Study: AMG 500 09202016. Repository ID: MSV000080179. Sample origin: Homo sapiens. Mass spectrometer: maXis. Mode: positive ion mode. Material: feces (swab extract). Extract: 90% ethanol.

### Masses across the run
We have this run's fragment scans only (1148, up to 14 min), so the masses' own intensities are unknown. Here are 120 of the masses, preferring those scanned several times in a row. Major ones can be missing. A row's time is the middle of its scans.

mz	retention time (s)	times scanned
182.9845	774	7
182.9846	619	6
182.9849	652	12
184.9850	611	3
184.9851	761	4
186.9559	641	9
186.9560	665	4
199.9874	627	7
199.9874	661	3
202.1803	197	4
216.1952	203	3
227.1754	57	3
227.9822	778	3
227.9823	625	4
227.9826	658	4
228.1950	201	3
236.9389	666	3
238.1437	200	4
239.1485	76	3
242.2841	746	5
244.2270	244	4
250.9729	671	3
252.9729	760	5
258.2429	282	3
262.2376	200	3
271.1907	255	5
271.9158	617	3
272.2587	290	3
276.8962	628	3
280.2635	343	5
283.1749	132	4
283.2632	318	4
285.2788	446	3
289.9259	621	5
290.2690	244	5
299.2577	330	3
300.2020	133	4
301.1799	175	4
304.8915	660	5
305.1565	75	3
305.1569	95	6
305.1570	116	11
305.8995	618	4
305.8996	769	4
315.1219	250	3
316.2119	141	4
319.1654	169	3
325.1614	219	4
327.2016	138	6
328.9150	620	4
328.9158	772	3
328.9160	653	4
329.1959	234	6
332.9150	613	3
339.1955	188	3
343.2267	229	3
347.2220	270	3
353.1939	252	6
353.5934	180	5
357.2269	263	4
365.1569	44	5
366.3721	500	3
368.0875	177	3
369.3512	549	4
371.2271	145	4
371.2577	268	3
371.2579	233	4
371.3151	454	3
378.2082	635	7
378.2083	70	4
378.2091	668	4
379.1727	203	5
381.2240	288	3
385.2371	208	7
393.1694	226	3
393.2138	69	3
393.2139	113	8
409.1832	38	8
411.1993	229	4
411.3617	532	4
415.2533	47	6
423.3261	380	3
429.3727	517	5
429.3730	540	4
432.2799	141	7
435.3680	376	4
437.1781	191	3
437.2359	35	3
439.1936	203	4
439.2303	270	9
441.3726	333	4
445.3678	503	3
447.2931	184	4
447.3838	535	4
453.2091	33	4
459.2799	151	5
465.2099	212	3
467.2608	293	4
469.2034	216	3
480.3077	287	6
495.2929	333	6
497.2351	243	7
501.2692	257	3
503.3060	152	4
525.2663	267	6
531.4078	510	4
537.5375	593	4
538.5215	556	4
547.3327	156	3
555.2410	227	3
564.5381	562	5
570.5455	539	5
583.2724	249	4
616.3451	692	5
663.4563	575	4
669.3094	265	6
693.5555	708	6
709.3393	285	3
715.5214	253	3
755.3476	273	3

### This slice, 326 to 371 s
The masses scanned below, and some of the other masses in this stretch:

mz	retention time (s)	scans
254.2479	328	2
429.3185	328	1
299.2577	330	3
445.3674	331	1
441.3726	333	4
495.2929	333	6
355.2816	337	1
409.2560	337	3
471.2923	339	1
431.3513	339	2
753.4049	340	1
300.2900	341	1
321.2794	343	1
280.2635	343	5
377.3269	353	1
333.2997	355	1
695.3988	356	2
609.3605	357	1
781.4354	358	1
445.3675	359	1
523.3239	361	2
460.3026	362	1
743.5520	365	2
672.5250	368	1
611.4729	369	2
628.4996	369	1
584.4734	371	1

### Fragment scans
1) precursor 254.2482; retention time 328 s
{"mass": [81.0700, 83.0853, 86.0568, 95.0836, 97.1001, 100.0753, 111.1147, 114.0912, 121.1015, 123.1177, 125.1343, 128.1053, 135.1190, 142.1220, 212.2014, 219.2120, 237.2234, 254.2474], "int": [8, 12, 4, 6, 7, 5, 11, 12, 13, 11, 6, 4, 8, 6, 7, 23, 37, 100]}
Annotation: The ion is C16H32NO+.

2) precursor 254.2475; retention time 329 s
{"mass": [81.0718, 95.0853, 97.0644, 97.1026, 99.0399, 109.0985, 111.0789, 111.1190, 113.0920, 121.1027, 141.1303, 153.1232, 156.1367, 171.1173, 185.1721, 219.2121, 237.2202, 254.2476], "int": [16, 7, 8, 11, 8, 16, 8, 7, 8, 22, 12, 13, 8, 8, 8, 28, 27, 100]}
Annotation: Best ion formula, uncertain: C16H32NO+.

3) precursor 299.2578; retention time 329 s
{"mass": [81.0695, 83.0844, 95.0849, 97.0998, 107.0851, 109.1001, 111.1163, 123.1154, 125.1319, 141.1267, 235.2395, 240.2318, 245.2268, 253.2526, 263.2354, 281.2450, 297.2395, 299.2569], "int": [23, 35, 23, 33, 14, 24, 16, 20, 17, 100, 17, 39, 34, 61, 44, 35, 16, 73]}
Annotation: The ion is C18H35O3+. Estimated probability 1.00.
Peak formulas, by exact mass: 299.2569 precursor | 281.2450 C18H33O2+ (loss of H2O) | 263.2354 C18H31O+ (loss of 2 H2O) | 253.2526 C17H33O+ (loss of CH2O2) | 235.2395 C17H31+ (loss of CH2O2 + H2O) | 141.1267 C9H17O+ (loss of C9H18O2) | 125.1319 C9H17+ (loss of C9H18O3) | 123.1154 C9H15+ (loss of C9H20O3) | 111.1163 C8H15+ (loss of C10H20O3) | 109.1001 C8H13+ (loss of C10H22O3) | 107.0851 C8H11+ | 97.0998 C7H13+ | 95.0849 C7H11+ | 83.0844 C6H11+ | 81.0695 C6H9+

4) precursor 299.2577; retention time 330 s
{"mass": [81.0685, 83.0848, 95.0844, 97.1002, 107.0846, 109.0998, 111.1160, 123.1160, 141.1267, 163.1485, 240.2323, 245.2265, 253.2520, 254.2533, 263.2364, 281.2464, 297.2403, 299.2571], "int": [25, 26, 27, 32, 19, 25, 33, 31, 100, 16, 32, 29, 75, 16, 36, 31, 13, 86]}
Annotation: The ion is C18H35O3+. Estimated probability 1.00. Likely class: Fatty Acyls.
Peak formulas, by exact mass: 299.2571 precursor | 281.2464 C18H33O2+ (loss of H2O) | 263.2364 C18H31O+ (loss of 2 H2O) | 253.2520 C17H33O+ (loss of CH2O2) | 245.2265 C18H29+ (loss of 3 H2O) | 141.1267 C9H17O+ (loss of C9H18O2) | 123.1160 C9H15+ (loss of C9H20O3) | 111.1160 C8H15+ (loss of C10H20O3) | 109.0998 C8H13+ (loss of C10H22O3) | 107.0846 C8H11+ | 97.1002 C7H13+ | 95.0844 C7H11+ | 83.0848 C6H11+ | 81.0685 C6H9+

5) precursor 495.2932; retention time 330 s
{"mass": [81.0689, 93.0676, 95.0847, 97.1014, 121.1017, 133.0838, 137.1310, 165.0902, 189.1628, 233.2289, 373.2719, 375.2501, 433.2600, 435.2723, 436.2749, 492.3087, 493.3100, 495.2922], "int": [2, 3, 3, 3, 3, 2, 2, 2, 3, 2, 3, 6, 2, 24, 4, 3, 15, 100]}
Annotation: Best ion formula, uncertain: C25H44NaO8+. This scan alone may not settle the call. Estimated probability 0.83.
Peak formulas, by exact mass: 495.2922 precursor | 373.2719 C24H37O3+ | 189.1628 C14H21+ | 165.0902 C10H13O2+ | 137.1310 C10H17+ | 97.1014 C7H13+ | 95.0847 C7H11+ | 81.0689 C6H9+

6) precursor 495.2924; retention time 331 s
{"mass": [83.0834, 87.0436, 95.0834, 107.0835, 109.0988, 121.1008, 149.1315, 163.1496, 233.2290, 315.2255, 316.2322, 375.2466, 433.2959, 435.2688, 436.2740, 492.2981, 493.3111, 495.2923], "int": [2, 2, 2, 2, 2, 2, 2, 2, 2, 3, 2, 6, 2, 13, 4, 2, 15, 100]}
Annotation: Best ion formula, uncertain: C25H44NaO8+. Estimated probability 0.85.
Peak formulas, by exact mass: 495.2923 precursor | 435.2688 C23H40NaO6+ (loss of C2H4O2) | 375.2466 C21H36NaO4+ (loss of C4H8O4) | 149.1315 C11H17+ | 121.1008 C9H13+ | 87.0436 C4H7O2+

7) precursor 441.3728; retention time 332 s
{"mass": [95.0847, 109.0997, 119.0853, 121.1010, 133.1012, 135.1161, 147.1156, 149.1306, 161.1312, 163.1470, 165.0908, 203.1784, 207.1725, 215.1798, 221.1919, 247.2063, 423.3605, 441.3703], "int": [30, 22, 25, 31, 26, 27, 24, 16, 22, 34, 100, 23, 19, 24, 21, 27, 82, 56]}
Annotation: Tentatively Soyaspongenol C, CC1(C)C=CC2(C)CCC3(C)C(=CCC4C5(C)CCC(O)C(C)(CO)C5CCC43C)C2C1 or a related isomer (C30H48O2, [M+H]+). Estimated probability 0.53.
Ranked candidates for C30H48O2 [M+H]+: Soyaspongenol C, CC1(C)C=CC2(C)CCC3(C)C(=CCC4C5(C)CCC(O)C(C)(CO)C5CCC43C)C2C1 36% | allobetulone, CC1(C)CCC23CCC4(C)C(CCC5C6(C)CCC(=O)C(C)(C)C6CCC54C)C2C1OC3 8% | CC1(C)CCC23CCC4(C)C(CCC5C6(C)CC(=O)CC(C)(C)C6CCC54C)C2C1OC3 6% | other 50%
Peak formulas, by exact mass: 441.3703 precursor | 423.3605 C30H47O+ (loss of H2O) | 207.1725 C14H23O+ | 203.1784 C15H23+ | 165.0908 C10H13O2+ | 163.1470 C12H19+ | 161.1312 C12H17+ | 147.1156 C11H15+ | 135.1161 C10H15+ | 133.1012 C10H13+ | 121.1010 C9H13+ | 119.0853 C9H11+ | 109.0997 C8H13+ | 95.0847 C7H11+

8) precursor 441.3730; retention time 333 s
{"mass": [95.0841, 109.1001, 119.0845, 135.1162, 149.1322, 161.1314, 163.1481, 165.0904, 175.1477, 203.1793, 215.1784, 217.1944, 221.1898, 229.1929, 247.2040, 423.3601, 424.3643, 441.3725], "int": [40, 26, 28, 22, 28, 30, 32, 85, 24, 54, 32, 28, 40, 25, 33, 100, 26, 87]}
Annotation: Level 3: C30H48O2 | [M+H]+ | Soyaspongenol C or isomer | CC1(C)C=CC2(C)CCC3(C)C(=CCC4C5(C)CCC(O)C(C)(CO)C5CCC43C)C2C1. Class: Lipids and lipid-like molecules / Prenol lipids.
Peak formulas, by exact mass: 441.3725 precursor | 423.3601 C30H47O+ (loss of H2O) | 247.2040 C17H27O+ (loss of C13H22O) | 229.1929 C17H25+ | 221.1898 C15H25O+ | 217.1944 C16H25+ | 215.1784 C16H23+ | 203.1793 C15H23+ | 175.1477 C13H19+ | 163.1481 C12H19+ | 161.1314 C12H17+ | 149.1322 C11H17+ | 135.1162 C10H15+ | 119.0845 C9H11+ | 109.1001 C8H13+ | 95.0841 C7H11+

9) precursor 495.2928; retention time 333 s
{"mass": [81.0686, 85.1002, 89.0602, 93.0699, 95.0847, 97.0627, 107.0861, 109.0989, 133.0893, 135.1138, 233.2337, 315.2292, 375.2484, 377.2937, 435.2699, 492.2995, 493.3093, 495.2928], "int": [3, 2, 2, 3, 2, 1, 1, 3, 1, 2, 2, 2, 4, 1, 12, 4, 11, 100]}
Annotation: Best ion formula, uncertain: C25H44NaO8+. Estimated probability 0.72.
Peak formulas, by exact mass: 495.2928 precursor | 435.2699 C23H40NaO6+ (loss of C2H4O2) | 375.2484 C21H36NaO4+ (loss of C4H8O4) | 315.2292 C19H32NaO2+ (loss of C6H12O6) | 97.0627 C4H10NaO+ | 95.0847 C7H11+ | 93.0699 C7H9+ | 89.0602 C4H9O2+ | 85.1002 C6H13+ | 81.0686 C6H9+

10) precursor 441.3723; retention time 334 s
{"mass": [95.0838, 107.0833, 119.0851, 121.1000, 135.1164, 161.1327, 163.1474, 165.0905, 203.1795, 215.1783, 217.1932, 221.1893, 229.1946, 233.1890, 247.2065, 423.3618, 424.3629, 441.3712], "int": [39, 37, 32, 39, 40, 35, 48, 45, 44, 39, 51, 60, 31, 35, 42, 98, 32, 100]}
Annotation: The ion is C30H49O2+. Estimated probability 1.00. Likely class: Prenol lipids.
Peak formulas, by exact mass: 441.3712 precursor | 423.3618 C30H47O+ (loss of H2O) | 233.1890 C16H25O+ | 229.1946 C17H25+ | 221.1893 C15H25O+ | 217.1932 C16H25+ | 215.1783 C16H23+ | 203.1795 C15H23+ | 165.0905 C10H13O2+ | 163.1474 C12H19+ | 161.1327 C12H17+ | 135.1164 C10H15+ | 121.1000 C9H13+ | 119.0851 C9H11+

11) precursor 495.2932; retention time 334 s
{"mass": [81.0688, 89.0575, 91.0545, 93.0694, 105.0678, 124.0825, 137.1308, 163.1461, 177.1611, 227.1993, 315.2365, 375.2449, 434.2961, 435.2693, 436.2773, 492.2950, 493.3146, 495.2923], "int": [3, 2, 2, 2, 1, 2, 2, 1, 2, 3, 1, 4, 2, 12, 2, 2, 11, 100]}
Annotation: Best ion formula, uncertain: C25H44NaO8+. Estimated probability 0.57.
Peak formulas, by exact mass: 495.2923 precursor | 435.2693 C23H40NaO6+ (loss of C2H4O2) | 227.1993 C14H27O2+ | 137.1308 C10H17+ | 93.0694 C7H9+ | 91.0545 C7H7+ | 81.0688 C6H9+

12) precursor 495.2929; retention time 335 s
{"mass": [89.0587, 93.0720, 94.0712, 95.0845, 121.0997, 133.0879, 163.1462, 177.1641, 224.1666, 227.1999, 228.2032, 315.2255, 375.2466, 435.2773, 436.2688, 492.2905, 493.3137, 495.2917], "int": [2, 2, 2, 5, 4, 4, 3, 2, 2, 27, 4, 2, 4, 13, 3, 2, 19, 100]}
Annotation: Best ion formula, uncertain: C25H44NaO8+. This scan alone may not settle the call.

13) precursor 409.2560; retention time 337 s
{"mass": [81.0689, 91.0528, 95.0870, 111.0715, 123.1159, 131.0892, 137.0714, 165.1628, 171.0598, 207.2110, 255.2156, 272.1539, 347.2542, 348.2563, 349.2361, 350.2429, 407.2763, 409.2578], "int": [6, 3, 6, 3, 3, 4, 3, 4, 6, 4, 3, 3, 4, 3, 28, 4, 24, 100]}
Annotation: Fragments with one fitting formula: 165.1628 C12H21+, 123.1159 C9H15+, 81.0689 C6H9+. No formula scored well. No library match.

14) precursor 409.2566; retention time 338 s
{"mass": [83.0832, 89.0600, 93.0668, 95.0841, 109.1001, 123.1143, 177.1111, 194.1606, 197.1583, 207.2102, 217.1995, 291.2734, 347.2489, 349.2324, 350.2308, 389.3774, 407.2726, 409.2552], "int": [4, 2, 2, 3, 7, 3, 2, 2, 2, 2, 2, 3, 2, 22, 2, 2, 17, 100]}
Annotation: Best ion formula, uncertain: C21H38NaO6+. This scan alone may not settle the call. Estimated probability 0.76.
Peak formulas, by exact mass: 409.2552 precursor | 349.2324 C19H34NaO4+ (loss of C2H4O2) | 207.2102 C15H27+ | 109.1001 C8H13+ | 95.0841 C7H11+

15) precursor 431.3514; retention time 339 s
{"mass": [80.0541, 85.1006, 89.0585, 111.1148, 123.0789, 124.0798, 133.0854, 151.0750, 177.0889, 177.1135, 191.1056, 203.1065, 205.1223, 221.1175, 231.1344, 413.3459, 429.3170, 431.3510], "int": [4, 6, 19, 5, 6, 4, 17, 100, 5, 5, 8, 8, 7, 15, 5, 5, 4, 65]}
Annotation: C28H47O3+; most likely C28H46O3 as [M+H]+. No structure assigned. Estimated probability 0.81. Likely class: Prenol lipids.
Ranked candidates for C28H46O3 [M+H]+: Cc1c(O)cc2c(c1C)OC(C)(C(=O)CCC(C)CCCC(C)CCCC(C)C)CC2 (in silico) 8% | Cc1c(O)cc2c(c1C)OC(C)(CCCC(C)CCCC(C)CCCC(C)C)CC2=O 4% | other 88%
Peak formulas, by exact mass: 431.3510 precursor | 221.1175 C13H17O3+ | 205.1223 C13H17O2+ | 203.1065 C13H15O2+ | 191.1056 C12H15O2+ | 151.0750 C9H11O2+ | 123.0789 C8H11O+ | 85.1006 C6H13+

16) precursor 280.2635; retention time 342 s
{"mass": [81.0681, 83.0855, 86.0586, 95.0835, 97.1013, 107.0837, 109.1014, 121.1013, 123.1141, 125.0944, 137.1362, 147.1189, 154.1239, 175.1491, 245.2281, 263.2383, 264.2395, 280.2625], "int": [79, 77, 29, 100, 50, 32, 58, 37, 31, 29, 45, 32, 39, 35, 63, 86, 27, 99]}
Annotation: The ion is C18H34NO+. This scan alone may not settle the call. Much of the strong signal is not assigned to this ion.

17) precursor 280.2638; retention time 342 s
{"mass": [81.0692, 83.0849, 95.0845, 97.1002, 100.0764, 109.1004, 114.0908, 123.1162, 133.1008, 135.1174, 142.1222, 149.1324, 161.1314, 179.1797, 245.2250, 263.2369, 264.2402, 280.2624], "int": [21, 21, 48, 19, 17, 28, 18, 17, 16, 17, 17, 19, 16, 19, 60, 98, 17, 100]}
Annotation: Likely the lipid FA 18:2 amide (C18H33NO, [M+H]+). Estimated probability 0.71.
Peak formulas, by exact mass: 280.2624 precursor | 263.2369 C18H31O+ (loss of NH3) | 245.2250 C18H29+ (loss of H2O + NH3) | 149.1324 C11H17+ (loss of C7H17NO) | 142.1222 C8H16NO+ (loss of C10H18) | 133.1008 C10H13+ | 123.1162 C9H15+ (loss of C9H19NO) | 114.0908 C6H12NO+ (loss of C12H22) | 109.1004 C8H13+ (loss of C10H21NO) | 97.1002 C7H13+ (loss of C11H21NO) | 95.0845 C7H11+ (loss of C11H23NO) | 83.0849 C6H11+ (loss of C12H23NO) | 81.0692 C6H9+ (loss of C12H25NO)

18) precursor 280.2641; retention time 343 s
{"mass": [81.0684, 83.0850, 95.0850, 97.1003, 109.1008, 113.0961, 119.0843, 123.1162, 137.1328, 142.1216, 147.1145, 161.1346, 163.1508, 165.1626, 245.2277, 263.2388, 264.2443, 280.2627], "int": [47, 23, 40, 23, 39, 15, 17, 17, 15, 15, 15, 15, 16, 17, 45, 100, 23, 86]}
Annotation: Best ion formula, uncertain: C18H34NO+.

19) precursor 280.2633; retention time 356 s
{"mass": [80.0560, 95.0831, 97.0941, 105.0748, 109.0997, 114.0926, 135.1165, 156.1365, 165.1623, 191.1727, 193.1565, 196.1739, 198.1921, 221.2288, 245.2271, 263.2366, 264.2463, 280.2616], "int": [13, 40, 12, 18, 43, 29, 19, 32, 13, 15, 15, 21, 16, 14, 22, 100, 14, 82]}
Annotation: The ion is C18H34NO+.

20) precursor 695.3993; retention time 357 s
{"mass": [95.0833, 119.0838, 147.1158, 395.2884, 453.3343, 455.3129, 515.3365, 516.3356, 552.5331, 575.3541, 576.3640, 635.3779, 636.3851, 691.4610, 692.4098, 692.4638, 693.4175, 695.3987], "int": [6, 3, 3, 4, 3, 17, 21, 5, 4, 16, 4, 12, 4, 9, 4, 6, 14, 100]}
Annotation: Precursor loses C2H4O2 to 635.3779, C6H12O6 to 515.3365. Fragments with one fitting formula: 147.1158 C11H15+. No formula scored well. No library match.

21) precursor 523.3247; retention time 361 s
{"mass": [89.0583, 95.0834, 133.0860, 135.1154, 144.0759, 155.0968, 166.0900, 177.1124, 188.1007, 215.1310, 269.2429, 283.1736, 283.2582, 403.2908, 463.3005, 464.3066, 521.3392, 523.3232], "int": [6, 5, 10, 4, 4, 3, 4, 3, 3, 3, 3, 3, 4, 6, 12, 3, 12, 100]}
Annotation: Best ion formula, uncertain: C27H48NaO8+. This scan alone may not settle the call.

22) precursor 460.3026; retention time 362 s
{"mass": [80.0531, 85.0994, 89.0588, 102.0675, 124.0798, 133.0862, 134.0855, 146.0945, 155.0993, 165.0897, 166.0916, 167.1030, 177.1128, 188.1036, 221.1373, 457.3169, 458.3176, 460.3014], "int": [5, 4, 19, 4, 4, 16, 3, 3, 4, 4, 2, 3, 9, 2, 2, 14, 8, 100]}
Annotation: Fragments with one fitting formula: 133.0862 C6H13O3+, 89.0588 C4H9O2+. No formula scored well. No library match.

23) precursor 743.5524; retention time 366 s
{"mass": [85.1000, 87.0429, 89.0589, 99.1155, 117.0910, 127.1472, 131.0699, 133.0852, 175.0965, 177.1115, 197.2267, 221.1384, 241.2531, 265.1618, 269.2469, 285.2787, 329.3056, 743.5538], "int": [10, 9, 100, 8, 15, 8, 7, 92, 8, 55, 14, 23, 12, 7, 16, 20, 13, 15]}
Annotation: Tentatively CCCCCCCCCCCCCCOCCOCCOCCOCCOCCOCCOCCOCCOCCOCCOCCOCCO or a related isomer (C38H78O13, [M+H]+). Estimated probability 0.51. Likely class: Organooxygen compounds.
Ranked candidates for C38H78O13 [M+H]+: CCCCCCCCCCCCCCOCCOCCOCCOCCOCCOCCOCCOCCOCCOCCOCCOCCO 38% | other 62%
Peak formulas, by exact mass: 743.5538 precursor | 285.2787 C18H37O2+ | 269.2469 C17H33O2+ | 265.1618 C12H25O6+ | 221.1384 C10H21O5+ | 197.2267 C14H29+ | 177.1115 C8H17O4+ | 175.0965 C8H15O4+ | 133.0852 C6H13O3+ | 131.0699 C6H11O3+ | 127.1472 C9H19+ | 117.0910 C6H13O2+ | 99.1155 C7H15+ | 89.0589 C4H9O2+ | 87.0429 C4H7O2+ | 85.1000 C6H13+

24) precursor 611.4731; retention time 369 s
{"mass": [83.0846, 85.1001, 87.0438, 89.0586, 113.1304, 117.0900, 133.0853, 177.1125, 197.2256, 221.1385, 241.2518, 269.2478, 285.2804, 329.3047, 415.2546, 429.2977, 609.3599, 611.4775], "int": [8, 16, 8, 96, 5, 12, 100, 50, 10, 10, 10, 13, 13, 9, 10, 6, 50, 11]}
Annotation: Tentatively CCCCCCCCCCCCCCOCCOCCOCCOCCOCCOCCOCCOCCOCCO or a related isomer (C32H66O10, [M+H]+). Estimated probability 0.51. Likely class: Organooxygen compounds.
Ranked candidates for C32H66O10 [M+H]+: CCCCCCCCCCCCCCOCCOCCOCCOCCOCCOCCOCCOCCOCCO 40% | other 60%
Peak formulas, by exact mass: 329.3047 C20H41O3+ | 269.2478 C17H33O2+ | 241.2518 C16H33O+ | 221.1385 C10H21O5+ | 197.2256 C14H29+ | 133.0853 C6H13O3+ | 117.0900 C6H13O2+ | 89.0586 C4H9O2+ | 87.0438 C4H7O2+ | 85.1001 C6H13+ | 83.0846 C6H11+

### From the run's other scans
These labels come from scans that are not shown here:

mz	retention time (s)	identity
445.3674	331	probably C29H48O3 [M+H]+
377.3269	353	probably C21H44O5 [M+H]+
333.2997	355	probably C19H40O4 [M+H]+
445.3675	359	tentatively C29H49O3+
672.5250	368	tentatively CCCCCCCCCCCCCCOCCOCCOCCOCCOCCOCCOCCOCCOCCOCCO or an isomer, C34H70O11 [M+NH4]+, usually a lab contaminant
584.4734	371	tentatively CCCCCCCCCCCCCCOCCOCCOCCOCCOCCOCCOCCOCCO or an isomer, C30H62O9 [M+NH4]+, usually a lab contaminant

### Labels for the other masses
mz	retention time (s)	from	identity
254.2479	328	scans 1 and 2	probably C16H32NO+
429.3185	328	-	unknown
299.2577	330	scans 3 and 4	C18H35O3+
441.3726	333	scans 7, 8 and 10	tentatively Soyaspongenol C or an isomer, C30H48O2 [M+H]+
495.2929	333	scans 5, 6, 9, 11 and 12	tentatively C25H44NaO8+
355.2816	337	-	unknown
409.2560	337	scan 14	tentatively C21H38NaO6+
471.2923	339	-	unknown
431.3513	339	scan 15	probably C28H46O3 [M+H]+
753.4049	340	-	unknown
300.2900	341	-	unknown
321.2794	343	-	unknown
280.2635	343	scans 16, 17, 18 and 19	likely FA 18:2 amide, C18H33NO [M+H]+
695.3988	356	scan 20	unknown
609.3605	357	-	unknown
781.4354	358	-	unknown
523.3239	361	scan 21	tentatively C27H48NaO8+
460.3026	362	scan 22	unknown
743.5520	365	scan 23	tentatively CCCCCCCCCCCCCCOCCOCCOCCOCCOCCOCCOCCOCCOCCOCCOCCOCCO or an isomer, C38H78O13 [M+H]+, usually a lab contaminant
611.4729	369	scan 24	tentatively CCCCCCCCCCCCCCOCCOCCOCCOCCOCCOCCOCCOCCOCCO or an isomer, C32H66O10 [M+H]+, usually a lab contaminant
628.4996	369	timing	probably [M+NH4]+ of the molecule that gives 611.4729 (tentatively CCCCCCCCCCCCCCOCCOCCOCCOCCOCCOCCOCCOCCOCCO or an isomer), usually a lab contaminant

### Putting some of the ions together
- At 369 s, 2 masses probably come from one molecule, tentatively CCCCCCCCCCCCCCOCCOCCOCCOCCOCCOCCOCCOCCOCCO or an isomer (C32H66O10), usually a lab contaminant: 611.4729 [M+H]+ and 628.4996 [M+NH4]+.